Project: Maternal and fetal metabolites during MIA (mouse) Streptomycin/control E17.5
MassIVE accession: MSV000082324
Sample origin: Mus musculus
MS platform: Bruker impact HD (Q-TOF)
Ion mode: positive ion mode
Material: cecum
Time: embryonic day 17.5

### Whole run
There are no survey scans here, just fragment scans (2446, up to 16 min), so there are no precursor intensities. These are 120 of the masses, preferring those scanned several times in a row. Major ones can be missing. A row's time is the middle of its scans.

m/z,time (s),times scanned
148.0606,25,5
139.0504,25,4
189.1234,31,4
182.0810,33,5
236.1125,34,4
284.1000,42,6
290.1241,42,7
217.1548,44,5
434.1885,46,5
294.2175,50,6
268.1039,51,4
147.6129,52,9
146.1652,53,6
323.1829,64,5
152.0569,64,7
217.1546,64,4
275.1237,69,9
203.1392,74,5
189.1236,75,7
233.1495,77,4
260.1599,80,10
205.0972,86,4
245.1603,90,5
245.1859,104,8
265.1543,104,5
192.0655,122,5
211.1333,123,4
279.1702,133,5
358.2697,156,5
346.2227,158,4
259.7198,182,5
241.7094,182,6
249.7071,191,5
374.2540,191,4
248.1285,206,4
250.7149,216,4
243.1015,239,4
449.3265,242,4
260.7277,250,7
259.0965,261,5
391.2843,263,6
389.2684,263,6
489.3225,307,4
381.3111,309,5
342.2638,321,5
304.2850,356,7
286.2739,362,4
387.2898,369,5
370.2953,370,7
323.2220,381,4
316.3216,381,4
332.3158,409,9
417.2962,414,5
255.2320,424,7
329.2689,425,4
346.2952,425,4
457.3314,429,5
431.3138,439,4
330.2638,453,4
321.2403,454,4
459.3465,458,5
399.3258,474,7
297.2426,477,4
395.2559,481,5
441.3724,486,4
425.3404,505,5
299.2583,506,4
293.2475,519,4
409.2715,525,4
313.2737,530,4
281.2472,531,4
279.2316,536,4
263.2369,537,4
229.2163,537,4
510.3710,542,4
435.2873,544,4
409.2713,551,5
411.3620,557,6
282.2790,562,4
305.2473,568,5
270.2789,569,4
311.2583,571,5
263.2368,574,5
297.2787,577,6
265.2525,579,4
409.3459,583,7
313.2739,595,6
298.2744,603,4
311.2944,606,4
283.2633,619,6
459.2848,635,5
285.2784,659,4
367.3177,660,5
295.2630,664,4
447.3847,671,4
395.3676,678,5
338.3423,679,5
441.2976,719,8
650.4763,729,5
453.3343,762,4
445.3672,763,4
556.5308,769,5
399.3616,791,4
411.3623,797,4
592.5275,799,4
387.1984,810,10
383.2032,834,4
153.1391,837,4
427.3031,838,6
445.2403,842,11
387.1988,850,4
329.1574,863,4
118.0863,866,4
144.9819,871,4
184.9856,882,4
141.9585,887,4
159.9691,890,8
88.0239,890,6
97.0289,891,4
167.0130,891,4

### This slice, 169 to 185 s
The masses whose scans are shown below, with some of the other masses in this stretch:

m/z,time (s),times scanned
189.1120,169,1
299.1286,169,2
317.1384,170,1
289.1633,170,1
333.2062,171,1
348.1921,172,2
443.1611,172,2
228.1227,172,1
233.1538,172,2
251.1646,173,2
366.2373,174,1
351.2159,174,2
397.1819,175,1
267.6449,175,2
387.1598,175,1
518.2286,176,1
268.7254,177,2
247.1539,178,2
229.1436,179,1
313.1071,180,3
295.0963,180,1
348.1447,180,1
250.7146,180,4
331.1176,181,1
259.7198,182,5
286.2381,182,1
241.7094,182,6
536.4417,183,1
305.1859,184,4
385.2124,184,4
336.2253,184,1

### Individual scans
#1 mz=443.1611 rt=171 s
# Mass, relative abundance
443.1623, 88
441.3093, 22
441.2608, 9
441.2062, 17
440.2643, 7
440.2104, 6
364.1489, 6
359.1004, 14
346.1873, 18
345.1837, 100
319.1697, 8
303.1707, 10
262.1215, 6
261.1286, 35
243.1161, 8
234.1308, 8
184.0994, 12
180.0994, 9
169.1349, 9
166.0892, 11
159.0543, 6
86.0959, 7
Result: C16H32N2O8PS+; most likely C16H31N2O8PS as [M+H]+. No structure assigned. Likely class: Carboxylic acids and derivatives. A better scan would help confirm this.
Peak formulas, by exact mass: 86.0959 C5H12N+; 166.0892 C6H16NO2S+; 184.0994 C12H12N2+•; 234.1308 C14H20NS+; 243.1161 C11H19N2O2S+; 319.1697 C14H27N2O4S+; 345.1837 C16H29N2O4S+ loss of H3PO4; 443.1623 C16H32N2O8PS+ (precursor)
Candidates for C16H31N2O8PS [M+H]+, with the chance of each: CCCCC(=O)SCCNC(=O)CCNC(=O)C(O)C(C)(C)COP(=O)(O)O (in silico), p=0.10; CC(C)CC(=O)SCCNC(=O)CCNC(=O)C(O)C(C)(C)COP(=O)(O)O (in silico), p=0.04; not listed, p=0.86

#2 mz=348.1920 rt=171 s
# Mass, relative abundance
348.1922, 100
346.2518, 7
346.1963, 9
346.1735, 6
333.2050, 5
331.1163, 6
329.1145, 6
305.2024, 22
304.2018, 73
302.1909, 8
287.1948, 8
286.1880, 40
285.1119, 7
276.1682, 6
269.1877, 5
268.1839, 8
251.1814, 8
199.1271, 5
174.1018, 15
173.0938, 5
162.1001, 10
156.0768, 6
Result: Losses from the precursor: CO2 to 304.2018. Fragments with one fitting formula: 156.0768 C6H10N3O2+. No formula scored well. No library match.

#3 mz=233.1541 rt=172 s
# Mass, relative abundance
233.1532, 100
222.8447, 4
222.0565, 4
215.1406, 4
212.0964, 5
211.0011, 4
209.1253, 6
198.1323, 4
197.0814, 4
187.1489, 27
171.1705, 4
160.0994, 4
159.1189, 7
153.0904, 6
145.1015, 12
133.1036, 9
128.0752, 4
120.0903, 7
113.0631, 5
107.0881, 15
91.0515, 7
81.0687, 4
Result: Tentative composition C15H21O2+.

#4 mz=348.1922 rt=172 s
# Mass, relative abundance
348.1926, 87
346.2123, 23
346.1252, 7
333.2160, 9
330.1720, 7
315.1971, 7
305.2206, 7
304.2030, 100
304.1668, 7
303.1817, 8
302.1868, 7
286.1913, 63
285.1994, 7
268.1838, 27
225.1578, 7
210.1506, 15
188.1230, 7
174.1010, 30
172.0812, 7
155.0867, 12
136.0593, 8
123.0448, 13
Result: Losses from the precursor: CO2 to 304.2030. Ranked ion formulas (unconfirmed): C18H26N3O4+ 0.19. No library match.

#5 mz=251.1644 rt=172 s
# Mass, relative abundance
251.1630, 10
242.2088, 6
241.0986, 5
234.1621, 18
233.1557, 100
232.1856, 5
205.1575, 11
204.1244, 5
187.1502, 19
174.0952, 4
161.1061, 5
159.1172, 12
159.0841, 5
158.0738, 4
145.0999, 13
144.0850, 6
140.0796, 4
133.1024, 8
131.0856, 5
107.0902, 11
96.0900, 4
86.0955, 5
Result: The ion is C15H23O3+.

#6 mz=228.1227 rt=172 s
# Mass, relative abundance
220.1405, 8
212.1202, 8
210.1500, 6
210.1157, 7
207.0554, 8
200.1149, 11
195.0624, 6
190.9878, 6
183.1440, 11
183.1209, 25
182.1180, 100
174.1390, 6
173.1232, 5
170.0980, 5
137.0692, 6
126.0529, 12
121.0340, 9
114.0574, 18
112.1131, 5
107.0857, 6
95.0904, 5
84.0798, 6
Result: C11H18NO4+; most likely C11H17NO4 as [M+H]+. No structure assigned.
Peak formulas, by exact mass: 107.0857 C8H11+; 182.1180 C10H16NO2+ loss of CH2O2

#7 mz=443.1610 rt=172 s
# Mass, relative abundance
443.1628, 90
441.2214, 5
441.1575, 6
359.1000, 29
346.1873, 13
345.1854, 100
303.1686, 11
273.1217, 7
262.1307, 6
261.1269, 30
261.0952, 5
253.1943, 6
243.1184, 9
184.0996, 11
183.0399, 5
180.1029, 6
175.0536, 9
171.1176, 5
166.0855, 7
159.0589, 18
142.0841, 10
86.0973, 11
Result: C16H32N2O8PS+; most likely C16H31N2O8PS as [M+H]+. No structure assigned.
Peak formulas, by exact mass: 86.0973 C5H12N+; 159.0589 C6H11N2OS+; 166.0855 C9H12NO2+; 171.1176 C13H15+; 180.1029 C10H14NO2+; 184.0996 C12H12N2+•; 261.0952 C15H17O2S+; 261.1269 C11H21N2O3S+; 273.1217 C8H22N2O6P+; 303.1686 C10H28N2O6P+; 345.1854 C16H29N2O4S+ loss of H3PO4; 443.1628 C16H32N2O8PS+ (precursor)
Candidates for C16H31N2O8PS [M+H]+, with the chance of each: CCCCC(=O)SCCNC(=O)CCNC(=O)C(O)C(C)(C)COP(=O)(O)O (in silico), p=0.13; CC(C)CC(=O)SCCNC(=O)CCNC(=O)C(O)C(C)(C)COP(=O)(O)O (in silico), p=0.06; not listed, p=0.81

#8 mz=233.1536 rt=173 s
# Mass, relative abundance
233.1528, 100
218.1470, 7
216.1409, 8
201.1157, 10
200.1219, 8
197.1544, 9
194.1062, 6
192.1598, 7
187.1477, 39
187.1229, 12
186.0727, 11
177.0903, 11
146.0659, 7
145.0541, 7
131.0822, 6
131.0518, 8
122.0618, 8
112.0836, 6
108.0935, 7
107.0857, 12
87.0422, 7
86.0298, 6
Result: The ion is C15H21O2+.

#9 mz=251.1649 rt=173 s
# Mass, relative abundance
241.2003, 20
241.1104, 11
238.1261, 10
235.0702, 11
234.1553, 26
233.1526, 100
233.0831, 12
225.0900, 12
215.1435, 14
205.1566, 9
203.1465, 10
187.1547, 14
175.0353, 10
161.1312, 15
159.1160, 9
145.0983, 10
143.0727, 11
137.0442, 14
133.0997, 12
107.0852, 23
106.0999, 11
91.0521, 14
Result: Tentative composition C15H23O3+.

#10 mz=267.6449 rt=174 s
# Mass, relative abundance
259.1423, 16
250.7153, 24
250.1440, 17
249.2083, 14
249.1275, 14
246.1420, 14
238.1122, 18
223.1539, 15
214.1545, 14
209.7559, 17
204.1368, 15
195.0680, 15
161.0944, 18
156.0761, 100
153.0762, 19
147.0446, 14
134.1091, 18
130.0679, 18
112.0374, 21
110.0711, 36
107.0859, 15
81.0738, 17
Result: No formula scored well. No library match.

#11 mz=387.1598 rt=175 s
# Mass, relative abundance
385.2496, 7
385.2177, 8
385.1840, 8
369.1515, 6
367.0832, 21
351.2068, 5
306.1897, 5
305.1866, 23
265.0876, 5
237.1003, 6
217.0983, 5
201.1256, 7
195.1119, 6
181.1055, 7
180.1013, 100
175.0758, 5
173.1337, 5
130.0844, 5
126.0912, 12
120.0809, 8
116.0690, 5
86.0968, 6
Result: Fragments with one fitting formula: 126.0912 C7H12NO+, 120.0809 C8H10N+, 86.0968 C5H12N+. No formula scored well. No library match.

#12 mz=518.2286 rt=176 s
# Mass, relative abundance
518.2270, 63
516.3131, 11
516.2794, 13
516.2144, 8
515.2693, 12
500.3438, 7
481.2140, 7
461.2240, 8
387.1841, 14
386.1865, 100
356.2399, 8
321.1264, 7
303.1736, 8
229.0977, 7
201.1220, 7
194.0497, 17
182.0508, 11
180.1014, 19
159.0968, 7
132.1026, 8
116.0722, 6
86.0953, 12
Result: Tentative composition C29H32N3O6+.
Peak formulas, by exact mass: 132.1026 C6H14NO2+; 180.1014 C10H14NO2+; 229.0977 C13H13N2O2+; 303.1736 C22H23O+; 386.1865 C24H24N3O2+; 387.1841 C25H25NO3+•; 518.2270 C29H32N3O6+ (precursor)

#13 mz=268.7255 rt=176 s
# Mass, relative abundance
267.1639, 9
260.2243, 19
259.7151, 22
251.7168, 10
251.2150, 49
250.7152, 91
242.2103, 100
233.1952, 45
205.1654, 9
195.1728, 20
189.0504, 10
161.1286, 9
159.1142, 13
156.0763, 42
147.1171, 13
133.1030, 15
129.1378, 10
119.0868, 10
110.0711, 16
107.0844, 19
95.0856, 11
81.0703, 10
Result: Losses from the precursor: H2O to 250.7152. No formula scored well. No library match.

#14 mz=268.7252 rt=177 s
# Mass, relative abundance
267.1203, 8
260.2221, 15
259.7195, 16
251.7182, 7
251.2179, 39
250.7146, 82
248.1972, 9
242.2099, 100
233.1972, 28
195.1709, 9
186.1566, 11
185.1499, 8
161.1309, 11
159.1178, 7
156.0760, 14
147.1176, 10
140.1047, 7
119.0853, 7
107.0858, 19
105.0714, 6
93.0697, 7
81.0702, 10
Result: Losses from the precursor: H2O to 250.7146. No formula scored well. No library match.

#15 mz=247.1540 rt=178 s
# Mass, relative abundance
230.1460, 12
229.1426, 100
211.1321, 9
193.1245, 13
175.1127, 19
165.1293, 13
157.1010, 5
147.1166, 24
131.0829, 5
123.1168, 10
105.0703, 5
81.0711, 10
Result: The ion is C12H23O5+. A better scan would help confirm this.
Peak formulas, by exact mass: 105.0703 C8H9+; 123.1168 C9H15+; 147.1166 C11H15+; 157.1010 C12H13+; 175.1127 C12H15O+; 211.1321 C12H19O3+ loss of 2 H2O; 229.1426 C12H21O4+ loss of H2O

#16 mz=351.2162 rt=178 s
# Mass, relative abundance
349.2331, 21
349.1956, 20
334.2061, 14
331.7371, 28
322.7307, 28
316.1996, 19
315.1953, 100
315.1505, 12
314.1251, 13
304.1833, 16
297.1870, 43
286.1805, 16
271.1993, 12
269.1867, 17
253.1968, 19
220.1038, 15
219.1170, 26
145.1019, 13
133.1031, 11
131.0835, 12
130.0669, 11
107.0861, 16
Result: C20H31O5+; most likely C20H30O5 as [M+H]+. No structure assigned.

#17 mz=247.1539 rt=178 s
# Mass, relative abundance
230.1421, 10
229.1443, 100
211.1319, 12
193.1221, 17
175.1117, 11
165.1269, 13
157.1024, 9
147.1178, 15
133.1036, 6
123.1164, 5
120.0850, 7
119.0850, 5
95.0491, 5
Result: C12H23O5+; most likely C12H22O5 as [M+H]+. No structure assigned.
Peak formulas, by exact mass: 95.0491 C6H7O+; 119.0850 C9H11+; 123.1164 C9H15+; 147.1178 C11H15+; 165.1269 C11H17O+; 175.1117 C12H15O+; 193.1221 C12H17O2+ loss of 3 H2O; 229.1443 C12H21O4+ loss of H2O

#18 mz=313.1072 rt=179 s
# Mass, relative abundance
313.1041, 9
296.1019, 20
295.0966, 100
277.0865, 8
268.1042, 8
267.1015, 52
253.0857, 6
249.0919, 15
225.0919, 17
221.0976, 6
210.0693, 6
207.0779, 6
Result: C18H17O5+; most likely C18H16O5 as [M+H]+. No structure assigned.
Peak formulas, by exact mass: 225.0919 C15H13O2+ loss of C3H4O3; 249.0919 C17H13O2+ loss of CH2O2 + H2O; 253.0857 C16H13O3+ loss of C2H4O2; 267.1015 C17H15O3+ loss of CH2O2; 277.0865 C18H13O3+ loss of 2 H2O; 295.0966 C18H15O4+ loss of H2O; 313.1041 C18H17O5+ (precursor)

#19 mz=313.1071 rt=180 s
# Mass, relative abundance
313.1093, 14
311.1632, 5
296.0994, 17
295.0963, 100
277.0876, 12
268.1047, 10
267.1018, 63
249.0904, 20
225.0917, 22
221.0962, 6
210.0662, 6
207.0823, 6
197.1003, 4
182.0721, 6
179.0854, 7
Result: The ion is C18H17O5+.
Peak formulas, by exact mass: 179.0854 C14H11+; 221.0962 C16H13O+ loss of C2H4O4; 225.0917 C15H13O2+ loss of C3H4O3; 249.0904 C17H13O2+ loss of CH2O2 + H2O; 267.1018 C17H15O3+ loss of CH2O2; 295.0963 C18H15O4+ loss of H2O; 313.1093 C18H17O5+ (precursor)

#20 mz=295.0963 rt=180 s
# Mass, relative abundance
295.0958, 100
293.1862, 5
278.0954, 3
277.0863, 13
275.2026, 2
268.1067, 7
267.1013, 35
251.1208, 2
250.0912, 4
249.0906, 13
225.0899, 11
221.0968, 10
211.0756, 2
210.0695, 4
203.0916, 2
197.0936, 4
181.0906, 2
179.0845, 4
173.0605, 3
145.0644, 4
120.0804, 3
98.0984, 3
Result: Appears at about the same time as scan 18, and together they fit one molecule, C18H16O5, as [M+H]+ there and [M+H-H2O]+ here. So this ion is probably C18H15O4+.
Peak formulas, by exact mass: 145.0644 C10H9O+; 173.0605 C11H9O2+; 211.0756 C14H11O2+ loss of C4H4O2; 221.0968 C16H13O+ loss of C2H2O3; 249.0906 C17H13O2+ loss of CH2O2; 267.1013 C17H15O3+ loss of CO; 277.0863 C18H13O3+ loss of H2O; 295.0958 C18H15O4+ (precursor)

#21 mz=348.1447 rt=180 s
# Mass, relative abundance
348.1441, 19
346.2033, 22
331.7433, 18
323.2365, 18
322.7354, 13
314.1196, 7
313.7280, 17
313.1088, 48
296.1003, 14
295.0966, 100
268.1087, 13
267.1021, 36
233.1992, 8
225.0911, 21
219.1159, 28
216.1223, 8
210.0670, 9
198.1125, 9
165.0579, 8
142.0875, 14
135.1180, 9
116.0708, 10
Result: Tentative composition C18H22NO6+.

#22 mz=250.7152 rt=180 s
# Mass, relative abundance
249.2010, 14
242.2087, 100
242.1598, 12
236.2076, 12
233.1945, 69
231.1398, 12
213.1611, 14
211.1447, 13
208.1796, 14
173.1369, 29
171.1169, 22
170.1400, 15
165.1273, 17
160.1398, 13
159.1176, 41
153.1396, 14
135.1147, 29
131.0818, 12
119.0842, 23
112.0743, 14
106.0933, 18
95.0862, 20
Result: No formula scored well. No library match.

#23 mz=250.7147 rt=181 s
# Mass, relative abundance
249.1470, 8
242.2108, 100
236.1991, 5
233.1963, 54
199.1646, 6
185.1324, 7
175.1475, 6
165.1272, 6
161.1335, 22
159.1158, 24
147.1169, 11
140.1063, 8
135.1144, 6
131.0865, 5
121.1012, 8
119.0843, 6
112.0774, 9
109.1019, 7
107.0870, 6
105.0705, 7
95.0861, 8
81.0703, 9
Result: No formula scored well. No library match.

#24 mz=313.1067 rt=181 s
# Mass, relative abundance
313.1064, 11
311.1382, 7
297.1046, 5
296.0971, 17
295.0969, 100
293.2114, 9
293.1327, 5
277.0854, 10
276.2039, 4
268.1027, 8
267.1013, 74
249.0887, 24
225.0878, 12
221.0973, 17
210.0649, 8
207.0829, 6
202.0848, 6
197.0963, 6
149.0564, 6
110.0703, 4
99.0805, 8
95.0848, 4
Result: C18H17O5+; most likely C18H16O5 as [M+H]+. No structure assigned. A better scan would help confirm this.
Peak formulas, by exact mass: 95.0848 C7H11+; 99.0805 C6H11O+; 197.0963 C14H13O+; 267.1013 C17H15O3+ loss of CH2O2; 277.0854 C18H13O3+ loss of 2 H2O; 295.0969 C18H15O4+ loss of H2O; 313.1064 C18H17O5+ (precursor)

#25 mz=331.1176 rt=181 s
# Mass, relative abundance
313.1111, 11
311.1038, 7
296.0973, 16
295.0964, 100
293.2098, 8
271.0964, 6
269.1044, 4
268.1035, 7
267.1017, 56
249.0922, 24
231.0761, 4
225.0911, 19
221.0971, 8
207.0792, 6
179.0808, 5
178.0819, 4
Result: The ion is C18H19O6+. Another ion of the same compound would help confirm this.
Peak formulas, by exact mass: 221.0971 C16H13O+; 225.0911 C15H13O2+; 267.1017 C17H15O3+ loss of CH2O2 + H2O; 271.0964 C16H15O4+ loss of C2H4O2; 295.0964 C18H15O4+ loss of 2 H2O

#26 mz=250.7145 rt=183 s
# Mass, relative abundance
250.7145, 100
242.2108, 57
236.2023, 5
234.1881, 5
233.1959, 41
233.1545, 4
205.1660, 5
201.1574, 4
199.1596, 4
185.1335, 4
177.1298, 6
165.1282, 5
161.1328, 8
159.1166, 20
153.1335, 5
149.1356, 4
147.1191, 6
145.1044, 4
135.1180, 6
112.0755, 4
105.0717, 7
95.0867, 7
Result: No formula scored well. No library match.

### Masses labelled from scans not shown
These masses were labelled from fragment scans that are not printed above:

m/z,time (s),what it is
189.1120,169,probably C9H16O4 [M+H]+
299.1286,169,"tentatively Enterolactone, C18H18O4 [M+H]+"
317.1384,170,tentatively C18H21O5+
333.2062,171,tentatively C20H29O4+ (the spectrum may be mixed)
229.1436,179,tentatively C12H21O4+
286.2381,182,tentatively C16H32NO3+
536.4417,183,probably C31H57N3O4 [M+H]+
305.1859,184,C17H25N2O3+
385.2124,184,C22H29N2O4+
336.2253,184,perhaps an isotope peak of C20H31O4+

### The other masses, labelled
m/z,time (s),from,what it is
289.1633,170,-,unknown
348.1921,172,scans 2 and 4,unknown
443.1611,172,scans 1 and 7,probably C16H31N2O8PS [M+H]+
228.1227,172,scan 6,probably C11H17NO4 [M+H]+
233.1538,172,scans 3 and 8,tentatively C15H21O2+
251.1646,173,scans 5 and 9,probably C15H23O3+
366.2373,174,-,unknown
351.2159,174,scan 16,probably C20H30O5 [M+H]+
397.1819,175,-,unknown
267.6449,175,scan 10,unknown
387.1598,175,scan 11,unknown
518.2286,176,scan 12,tentatively C29H32N3O6+
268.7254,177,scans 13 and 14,unknown
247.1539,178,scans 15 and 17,probably C12H22O5 [M+H]+
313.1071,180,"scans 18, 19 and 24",probably C18H16O5 [M+H]+
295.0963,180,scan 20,C18H15O4+
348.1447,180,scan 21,tentatively C18H22NO6+
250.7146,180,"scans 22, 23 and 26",unknown
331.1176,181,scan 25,probably C18H19O6+
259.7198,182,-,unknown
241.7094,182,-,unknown